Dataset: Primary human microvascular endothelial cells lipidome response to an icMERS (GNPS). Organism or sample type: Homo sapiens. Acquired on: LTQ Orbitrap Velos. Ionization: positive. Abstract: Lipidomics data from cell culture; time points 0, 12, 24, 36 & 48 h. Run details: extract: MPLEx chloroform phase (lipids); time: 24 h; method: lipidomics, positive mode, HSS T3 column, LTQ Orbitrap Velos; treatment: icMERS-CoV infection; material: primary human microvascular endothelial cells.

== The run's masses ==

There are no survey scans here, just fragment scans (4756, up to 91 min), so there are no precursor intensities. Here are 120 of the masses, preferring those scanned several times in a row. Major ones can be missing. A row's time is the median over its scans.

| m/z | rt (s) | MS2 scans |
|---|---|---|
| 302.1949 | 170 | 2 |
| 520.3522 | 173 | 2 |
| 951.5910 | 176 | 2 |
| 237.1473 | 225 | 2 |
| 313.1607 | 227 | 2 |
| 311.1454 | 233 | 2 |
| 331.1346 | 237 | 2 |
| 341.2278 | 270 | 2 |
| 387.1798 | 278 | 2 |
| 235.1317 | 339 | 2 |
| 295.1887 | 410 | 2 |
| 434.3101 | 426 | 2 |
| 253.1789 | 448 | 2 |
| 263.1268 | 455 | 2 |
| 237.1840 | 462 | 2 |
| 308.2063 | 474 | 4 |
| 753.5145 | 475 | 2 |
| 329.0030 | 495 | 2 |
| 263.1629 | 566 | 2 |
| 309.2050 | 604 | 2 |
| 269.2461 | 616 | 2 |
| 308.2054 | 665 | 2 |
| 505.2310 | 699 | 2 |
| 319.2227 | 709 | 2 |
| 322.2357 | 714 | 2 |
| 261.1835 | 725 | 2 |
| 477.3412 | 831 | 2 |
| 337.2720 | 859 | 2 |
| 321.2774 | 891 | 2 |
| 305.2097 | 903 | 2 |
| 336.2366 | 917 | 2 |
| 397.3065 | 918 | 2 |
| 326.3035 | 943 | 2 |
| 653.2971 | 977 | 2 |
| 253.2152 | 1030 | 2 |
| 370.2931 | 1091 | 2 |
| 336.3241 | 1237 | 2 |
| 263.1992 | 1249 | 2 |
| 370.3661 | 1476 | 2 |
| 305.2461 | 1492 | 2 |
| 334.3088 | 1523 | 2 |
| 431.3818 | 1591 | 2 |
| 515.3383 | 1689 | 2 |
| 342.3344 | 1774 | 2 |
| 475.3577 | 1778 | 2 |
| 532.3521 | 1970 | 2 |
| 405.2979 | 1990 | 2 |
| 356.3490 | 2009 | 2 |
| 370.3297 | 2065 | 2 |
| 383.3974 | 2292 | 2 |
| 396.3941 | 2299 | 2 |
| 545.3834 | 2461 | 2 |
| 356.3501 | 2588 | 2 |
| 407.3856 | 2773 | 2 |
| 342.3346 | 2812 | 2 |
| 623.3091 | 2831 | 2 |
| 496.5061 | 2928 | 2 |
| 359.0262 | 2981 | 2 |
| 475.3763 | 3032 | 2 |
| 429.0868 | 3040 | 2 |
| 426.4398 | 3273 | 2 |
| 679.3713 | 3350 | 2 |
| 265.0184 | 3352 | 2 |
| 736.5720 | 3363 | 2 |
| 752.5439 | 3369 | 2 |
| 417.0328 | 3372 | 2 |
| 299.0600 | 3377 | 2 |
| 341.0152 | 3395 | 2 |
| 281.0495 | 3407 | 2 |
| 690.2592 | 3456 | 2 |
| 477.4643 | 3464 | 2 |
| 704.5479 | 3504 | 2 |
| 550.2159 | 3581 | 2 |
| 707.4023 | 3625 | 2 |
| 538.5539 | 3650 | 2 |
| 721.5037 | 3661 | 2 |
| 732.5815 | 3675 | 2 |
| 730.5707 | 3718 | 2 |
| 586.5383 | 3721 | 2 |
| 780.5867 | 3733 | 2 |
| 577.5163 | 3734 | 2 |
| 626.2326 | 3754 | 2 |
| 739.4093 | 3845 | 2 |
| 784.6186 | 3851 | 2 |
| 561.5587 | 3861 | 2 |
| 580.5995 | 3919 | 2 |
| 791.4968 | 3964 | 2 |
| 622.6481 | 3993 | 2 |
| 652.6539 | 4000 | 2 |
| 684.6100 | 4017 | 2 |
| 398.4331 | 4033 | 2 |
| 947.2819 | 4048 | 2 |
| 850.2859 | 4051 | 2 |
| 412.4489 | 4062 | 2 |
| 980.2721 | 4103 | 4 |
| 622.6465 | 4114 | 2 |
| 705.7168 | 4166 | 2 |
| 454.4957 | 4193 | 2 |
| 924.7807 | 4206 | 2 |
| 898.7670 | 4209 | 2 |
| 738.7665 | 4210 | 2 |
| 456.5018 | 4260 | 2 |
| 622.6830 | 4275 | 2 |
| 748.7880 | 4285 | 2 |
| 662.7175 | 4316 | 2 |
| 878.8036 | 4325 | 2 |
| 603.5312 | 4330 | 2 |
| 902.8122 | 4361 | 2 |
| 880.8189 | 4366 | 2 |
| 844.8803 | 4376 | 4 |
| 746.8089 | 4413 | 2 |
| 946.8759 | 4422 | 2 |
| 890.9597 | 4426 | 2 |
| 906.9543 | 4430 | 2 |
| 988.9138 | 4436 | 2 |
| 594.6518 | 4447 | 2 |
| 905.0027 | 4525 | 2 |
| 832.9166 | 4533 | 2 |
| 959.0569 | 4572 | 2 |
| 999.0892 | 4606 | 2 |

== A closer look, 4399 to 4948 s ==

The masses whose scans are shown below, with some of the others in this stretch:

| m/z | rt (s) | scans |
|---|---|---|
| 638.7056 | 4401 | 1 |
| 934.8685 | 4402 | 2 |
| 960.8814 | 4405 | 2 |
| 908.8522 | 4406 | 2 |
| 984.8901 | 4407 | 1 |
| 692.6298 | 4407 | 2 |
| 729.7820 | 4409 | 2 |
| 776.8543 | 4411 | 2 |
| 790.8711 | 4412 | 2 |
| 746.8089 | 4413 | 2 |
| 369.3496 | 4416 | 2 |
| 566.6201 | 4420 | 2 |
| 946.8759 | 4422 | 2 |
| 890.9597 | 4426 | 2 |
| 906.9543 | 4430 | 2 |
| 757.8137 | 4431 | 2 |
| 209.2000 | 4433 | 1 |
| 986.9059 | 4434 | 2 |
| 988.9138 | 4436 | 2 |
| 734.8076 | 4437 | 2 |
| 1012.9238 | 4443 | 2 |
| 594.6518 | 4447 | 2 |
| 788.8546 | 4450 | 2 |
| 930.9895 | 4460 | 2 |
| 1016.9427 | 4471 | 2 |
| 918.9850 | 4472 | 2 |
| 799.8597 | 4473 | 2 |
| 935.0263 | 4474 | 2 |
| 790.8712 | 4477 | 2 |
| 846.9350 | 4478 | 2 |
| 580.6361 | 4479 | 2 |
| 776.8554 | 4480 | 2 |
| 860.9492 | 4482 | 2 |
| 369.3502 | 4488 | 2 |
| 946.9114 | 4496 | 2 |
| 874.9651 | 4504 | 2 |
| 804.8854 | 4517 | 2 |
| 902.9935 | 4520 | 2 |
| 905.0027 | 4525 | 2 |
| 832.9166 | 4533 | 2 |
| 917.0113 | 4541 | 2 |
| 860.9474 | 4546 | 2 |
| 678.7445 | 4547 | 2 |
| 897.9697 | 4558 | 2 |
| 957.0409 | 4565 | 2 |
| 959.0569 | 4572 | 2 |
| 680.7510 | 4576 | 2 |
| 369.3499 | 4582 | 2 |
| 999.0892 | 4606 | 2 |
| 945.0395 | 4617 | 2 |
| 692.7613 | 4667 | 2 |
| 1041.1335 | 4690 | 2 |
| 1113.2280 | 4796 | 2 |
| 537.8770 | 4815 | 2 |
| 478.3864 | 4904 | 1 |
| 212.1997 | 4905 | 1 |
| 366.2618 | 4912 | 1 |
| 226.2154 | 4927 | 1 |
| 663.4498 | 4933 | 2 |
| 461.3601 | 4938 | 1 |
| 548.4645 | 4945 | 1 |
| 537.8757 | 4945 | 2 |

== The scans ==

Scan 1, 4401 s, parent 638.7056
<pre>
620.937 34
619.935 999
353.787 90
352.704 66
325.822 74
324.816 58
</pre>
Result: Reads as inorganic or metal-containing ion. Confidence 0.65.

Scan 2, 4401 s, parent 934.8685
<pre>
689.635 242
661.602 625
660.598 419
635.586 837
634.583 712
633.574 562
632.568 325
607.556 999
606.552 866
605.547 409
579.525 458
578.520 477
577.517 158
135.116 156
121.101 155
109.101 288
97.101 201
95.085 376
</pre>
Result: Tentative composition C59H114NO6+. The selected precursor is its M+2 isotope peak.

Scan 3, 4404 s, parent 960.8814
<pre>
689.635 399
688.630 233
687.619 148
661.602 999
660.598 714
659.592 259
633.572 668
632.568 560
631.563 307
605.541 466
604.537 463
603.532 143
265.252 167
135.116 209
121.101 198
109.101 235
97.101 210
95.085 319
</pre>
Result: Ion formula C61H116NO6+; adduct and structure open. The selected precursor is its M+2 isotope peak.

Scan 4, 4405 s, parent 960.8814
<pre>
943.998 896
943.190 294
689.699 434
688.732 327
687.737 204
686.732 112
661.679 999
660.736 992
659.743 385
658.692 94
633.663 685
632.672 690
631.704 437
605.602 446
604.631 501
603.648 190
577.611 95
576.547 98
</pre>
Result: Tentative composition C61H116NO6+. The selected precursor is its M+2 isotope peak.

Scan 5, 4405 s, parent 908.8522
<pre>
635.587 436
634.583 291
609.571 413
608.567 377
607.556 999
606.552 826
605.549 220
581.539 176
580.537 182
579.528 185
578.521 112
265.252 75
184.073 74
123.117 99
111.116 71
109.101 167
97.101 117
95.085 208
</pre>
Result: By mass alone: 123.117 C9H15+, 111.116 C8H15+, 109.101 C8H13+, 97.101 C7H13+, 95.085 C7H11+.

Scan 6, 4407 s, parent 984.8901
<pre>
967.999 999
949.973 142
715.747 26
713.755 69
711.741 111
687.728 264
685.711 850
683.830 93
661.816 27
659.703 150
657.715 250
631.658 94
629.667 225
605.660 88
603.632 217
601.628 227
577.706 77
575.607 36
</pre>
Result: Tentative composition C63H118NO6+.

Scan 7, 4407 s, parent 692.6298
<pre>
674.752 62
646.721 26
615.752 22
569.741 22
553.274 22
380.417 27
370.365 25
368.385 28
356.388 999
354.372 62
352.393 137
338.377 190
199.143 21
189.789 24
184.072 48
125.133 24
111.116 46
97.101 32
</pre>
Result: Ion formula C47H82NO2+; adduct and structure open. A better scan would help confirm this. Confidence 0.95.
Peak assignments: m/z 111.116 C8H15+; m/z 338.377 C23H48N+; m/z 352.393 C24H50N+; m/z 354.372 C23H48NO+; m/z 356.388 C23H50NO+

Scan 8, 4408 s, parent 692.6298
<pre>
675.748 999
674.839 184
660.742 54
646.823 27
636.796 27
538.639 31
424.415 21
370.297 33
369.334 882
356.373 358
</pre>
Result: Ion formula C47H82NO2+; adduct and structure open. A better scan would help confirm this. Some main peaks are unassigned, so the spectrum may be mixed.

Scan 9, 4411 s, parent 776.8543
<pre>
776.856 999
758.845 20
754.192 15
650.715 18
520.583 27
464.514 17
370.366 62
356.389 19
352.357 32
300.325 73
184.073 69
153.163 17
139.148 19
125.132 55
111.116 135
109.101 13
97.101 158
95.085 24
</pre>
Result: Mass differences fit H2O to 758.845. By mass alone: 139.148 C10H19+, 125.132 C9H17+, 111.116 C8H15+, 109.101 C8H13+, 97.101 C7H13+, 95.085 C7H11+.

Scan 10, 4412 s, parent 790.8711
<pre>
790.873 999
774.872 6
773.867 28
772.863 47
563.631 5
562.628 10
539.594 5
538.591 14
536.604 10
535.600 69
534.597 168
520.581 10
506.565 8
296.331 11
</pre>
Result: Tentatively N,N-dioctadecyloctadecan-1-amine oxide, CCCCCCCCCCCCCCCCCC[N+]([O-])(CCCCCCCCCCCCCCCCCC)CCCCCCCCCCCCCCCCCC or a related isomer (C54H111NO, [M+H]+). Confidence 0.60.
Peak assignments: m/z 296.331 C20H42N+; m/z 506.565 C35H72N+; m/z 520.581 C36H74N+; m/z 534.597 C37H76N+; m/z 538.591 C36H76NO+; m/z 562.628 C39H80N+; m/z 772.863 C54H110N+ (loss of H2O); m/z 790.873 C54H112NO+ (precursor)

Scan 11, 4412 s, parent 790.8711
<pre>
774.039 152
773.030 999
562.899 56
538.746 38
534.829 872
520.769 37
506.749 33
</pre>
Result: Tentative composition C54H112NO+. A better scan would help confirm this.

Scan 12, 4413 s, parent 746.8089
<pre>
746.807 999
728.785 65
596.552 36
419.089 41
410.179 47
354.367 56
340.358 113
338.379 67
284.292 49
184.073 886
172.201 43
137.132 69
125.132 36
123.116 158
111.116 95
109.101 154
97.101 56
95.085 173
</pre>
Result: By mass alone: 137.132 C10H17+, 123.116 C9H15+, 111.116 C8H15+, 109.101 C8H13+, 97.101 C7H13+, 95.085 C7H11+.

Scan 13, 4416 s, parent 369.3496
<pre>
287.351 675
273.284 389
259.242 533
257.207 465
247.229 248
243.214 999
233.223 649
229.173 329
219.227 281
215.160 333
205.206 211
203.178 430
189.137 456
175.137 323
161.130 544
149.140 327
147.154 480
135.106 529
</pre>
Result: Ion formula C27H45+; adduct and structure open. A better scan would help confirm this. Some main peaks are unassigned, so the spectrum may be mixed.

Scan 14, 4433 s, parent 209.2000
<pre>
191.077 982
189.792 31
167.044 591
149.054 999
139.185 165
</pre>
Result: Ion formula C13H25N2+; adduct and structure open. A better scan would help confirm this. Some main peaks are unassigned, so the spectrum may be mixed.

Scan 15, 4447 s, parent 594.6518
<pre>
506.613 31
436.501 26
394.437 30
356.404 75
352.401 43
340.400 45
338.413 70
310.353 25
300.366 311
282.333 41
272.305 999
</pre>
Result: Ion formula C40H84NO+; adduct and structure open. A better scan would help confirm this. Some main peaks are unassigned, so the spectrum may be mixed.

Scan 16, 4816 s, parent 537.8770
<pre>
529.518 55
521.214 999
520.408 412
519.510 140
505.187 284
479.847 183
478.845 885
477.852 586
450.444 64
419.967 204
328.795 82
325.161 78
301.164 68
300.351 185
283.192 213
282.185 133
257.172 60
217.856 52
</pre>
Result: Reads as inorganic or metal-containing ion. A better scan would help confirm this. Confidence 0.78.

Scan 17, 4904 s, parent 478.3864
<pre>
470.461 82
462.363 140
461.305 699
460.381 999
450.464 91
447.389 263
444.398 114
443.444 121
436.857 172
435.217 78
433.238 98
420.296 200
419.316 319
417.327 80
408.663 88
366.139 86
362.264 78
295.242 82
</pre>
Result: Tentative composition C29H52NO4+.

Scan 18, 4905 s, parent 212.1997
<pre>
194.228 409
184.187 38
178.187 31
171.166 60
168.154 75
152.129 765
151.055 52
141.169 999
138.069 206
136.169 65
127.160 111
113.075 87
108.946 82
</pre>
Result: Tentative composition C13H26NO+. Some main peaks are unassigned, so the spectrum may be mixed.

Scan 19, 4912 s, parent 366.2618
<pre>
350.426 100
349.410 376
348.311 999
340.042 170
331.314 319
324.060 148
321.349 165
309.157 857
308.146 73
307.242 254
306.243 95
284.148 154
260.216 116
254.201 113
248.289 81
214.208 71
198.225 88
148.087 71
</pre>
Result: Tentative composition C21H36NO4+. A better scan would help confirm this. Some main peaks are unassigned, so the spectrum may be mixed.

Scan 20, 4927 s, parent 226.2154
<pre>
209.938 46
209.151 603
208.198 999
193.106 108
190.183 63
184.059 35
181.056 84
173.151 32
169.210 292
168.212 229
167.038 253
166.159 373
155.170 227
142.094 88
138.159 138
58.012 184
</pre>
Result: Tentative composition C14H28NO+. A better scan would help confirm this. Some main peaks are unassigned, so the spectrum may be mixed.

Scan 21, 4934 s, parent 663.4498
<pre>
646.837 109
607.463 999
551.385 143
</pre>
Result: [M+H]+ of C42H63O4P, probably Tris(2,4-di-tert-butylphenyl)phosphate, CC(C)(C)c1ccc(OP(=O)(Oc2ccc(C(C)(C)C)cc2C(C)(C)C)Oc2ccc(C(C)(C)C)cc2C(C)(C)C)c(C(C)(C)C)c1. A better scan would help confirm this. Confidence 0.74.
Ranked candidates for C42H63O4P [M+H]+: Tris(2,4-di-tert-butylphenyl)phosphate, CC(C)(C)c1ccc(OP(=O)(Oc2ccc(C(C)(C)C)cc2C(C)(C)C)Oc2ccc(C(C)(C)C)cc2C(C)(C)C)c(C(C)(C)C)c1, p=0.74; tris(3,5-ditert-butylphenyl) phosphate, CC(C)(C)c1cc(OP(=O)(Oc2cc(C(C)(C)C)cc(C(C)(C)C)c2)Oc2cc(C(C)(C)C)cc(C(C)(C)C)c2)cc(C(C)(C)C)c1, p=0.04; not listed, p=0.22

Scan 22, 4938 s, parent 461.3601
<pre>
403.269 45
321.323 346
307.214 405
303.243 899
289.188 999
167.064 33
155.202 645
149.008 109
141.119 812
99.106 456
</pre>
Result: Tentative composition C29H49O4+. Another ion of the same compound would help confirm this. Some main peaks are unassigned, so the spectrum may be mixed.

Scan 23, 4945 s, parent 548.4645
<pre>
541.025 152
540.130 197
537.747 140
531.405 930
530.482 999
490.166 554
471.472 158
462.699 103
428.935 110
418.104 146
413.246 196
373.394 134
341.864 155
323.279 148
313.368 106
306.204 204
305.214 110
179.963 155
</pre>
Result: Tentative composition C34H62NO4+. A better scan would help confirm this. Some main peaks are unassigned, so the spectrum may be mixed.

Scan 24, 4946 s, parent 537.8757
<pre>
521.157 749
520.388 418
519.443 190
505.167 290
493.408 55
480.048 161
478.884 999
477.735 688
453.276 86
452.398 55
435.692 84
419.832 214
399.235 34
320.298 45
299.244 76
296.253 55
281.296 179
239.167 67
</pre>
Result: Reads as inorganic or metal-containing ion. A better scan would help confirm this. Confidence 0.78.

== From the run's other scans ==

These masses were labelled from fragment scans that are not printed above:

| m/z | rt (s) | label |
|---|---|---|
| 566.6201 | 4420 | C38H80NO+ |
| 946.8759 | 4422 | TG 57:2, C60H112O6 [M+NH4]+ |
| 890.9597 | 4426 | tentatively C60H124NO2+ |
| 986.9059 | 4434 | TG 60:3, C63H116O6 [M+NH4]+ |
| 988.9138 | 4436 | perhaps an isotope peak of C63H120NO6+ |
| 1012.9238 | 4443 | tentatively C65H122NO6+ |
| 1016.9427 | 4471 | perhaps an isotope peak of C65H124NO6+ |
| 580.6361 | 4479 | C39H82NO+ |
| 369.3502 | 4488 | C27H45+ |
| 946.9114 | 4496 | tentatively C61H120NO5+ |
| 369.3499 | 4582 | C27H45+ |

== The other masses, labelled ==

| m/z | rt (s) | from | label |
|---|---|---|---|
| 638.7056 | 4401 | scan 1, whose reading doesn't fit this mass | not assigned |
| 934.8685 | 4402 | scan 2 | perhaps an isotope peak of C59H114NO6+ |
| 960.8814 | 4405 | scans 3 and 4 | perhaps an isotope peak of C61H116NO6+ |
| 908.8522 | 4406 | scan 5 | not assigned |
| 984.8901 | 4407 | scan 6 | tentatively C63H118NO6+ |
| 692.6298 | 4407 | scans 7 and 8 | probably C47H82NO2+ |
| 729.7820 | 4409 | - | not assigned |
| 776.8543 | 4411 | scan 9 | not assigned |
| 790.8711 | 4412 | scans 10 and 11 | tentatively N,N-dioctadecyloctadecan-1-amine oxide or an isomer, C54H111NO [M+H]+, usually a lab contaminant |
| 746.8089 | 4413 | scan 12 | not assigned |
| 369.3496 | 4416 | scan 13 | probably C27H45+ (the spectrum may be mixed) |
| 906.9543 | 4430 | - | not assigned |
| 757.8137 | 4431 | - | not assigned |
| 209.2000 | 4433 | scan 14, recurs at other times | probably C13H25N2+ (the spectrum may be mixed) (perhaps background, or a peak's tail) |
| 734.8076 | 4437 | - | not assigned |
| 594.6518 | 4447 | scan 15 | probably C40H84NO+ (the spectrum may be mixed) |
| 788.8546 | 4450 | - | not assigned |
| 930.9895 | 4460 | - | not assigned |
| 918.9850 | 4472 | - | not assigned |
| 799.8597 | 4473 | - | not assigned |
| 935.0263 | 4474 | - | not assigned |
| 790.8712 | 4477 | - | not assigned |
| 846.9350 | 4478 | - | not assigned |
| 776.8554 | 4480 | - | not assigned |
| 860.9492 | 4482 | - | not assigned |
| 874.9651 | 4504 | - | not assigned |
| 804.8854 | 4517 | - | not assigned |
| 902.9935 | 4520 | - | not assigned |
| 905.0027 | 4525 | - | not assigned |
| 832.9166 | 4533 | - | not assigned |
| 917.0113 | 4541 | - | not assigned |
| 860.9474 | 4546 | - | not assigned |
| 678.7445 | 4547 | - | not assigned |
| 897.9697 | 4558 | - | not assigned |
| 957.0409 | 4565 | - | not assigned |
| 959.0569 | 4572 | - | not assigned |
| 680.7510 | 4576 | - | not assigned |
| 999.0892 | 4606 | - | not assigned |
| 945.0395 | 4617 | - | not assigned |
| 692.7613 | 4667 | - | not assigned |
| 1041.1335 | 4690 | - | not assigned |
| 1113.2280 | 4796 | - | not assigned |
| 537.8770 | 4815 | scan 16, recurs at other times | probably an inorganic or metal-containing ion (perhaps background, or a peak's tail) |
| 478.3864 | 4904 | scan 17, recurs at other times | tentatively C29H52NO4+ (perhaps background, or a peak's tail) |
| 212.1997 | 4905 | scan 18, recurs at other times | tentatively C13H26NO+ (the spectrum may be mixed) (perhaps background, or a peak's tail) |
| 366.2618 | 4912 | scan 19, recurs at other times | tentatively C21H36NO4+ (the spectrum may be mixed) (perhaps background, or a peak's tail) |
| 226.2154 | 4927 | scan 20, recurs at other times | tentatively C14H28NO+ (the spectrum may be mixed) (perhaps background, or a peak's tail) |
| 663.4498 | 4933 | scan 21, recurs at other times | likely Tris(2,4-di-tert-butylphenyl)phosphate, C42H63O4P [M+H]+, usually a lab contaminant (perhaps background, or a peak's tail) |
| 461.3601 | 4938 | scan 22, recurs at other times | tentatively C29H49O4+ (the spectrum may be mixed) (perhaps background, or a peak's tail) |
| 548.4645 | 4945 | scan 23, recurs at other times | tentatively C34H62NO4+ (the spectrum may be mixed) (perhaps background, or a peak's tail) |
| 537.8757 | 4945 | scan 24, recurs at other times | probably an inorganic or metal-containing ion (perhaps background, or a peak's tail) |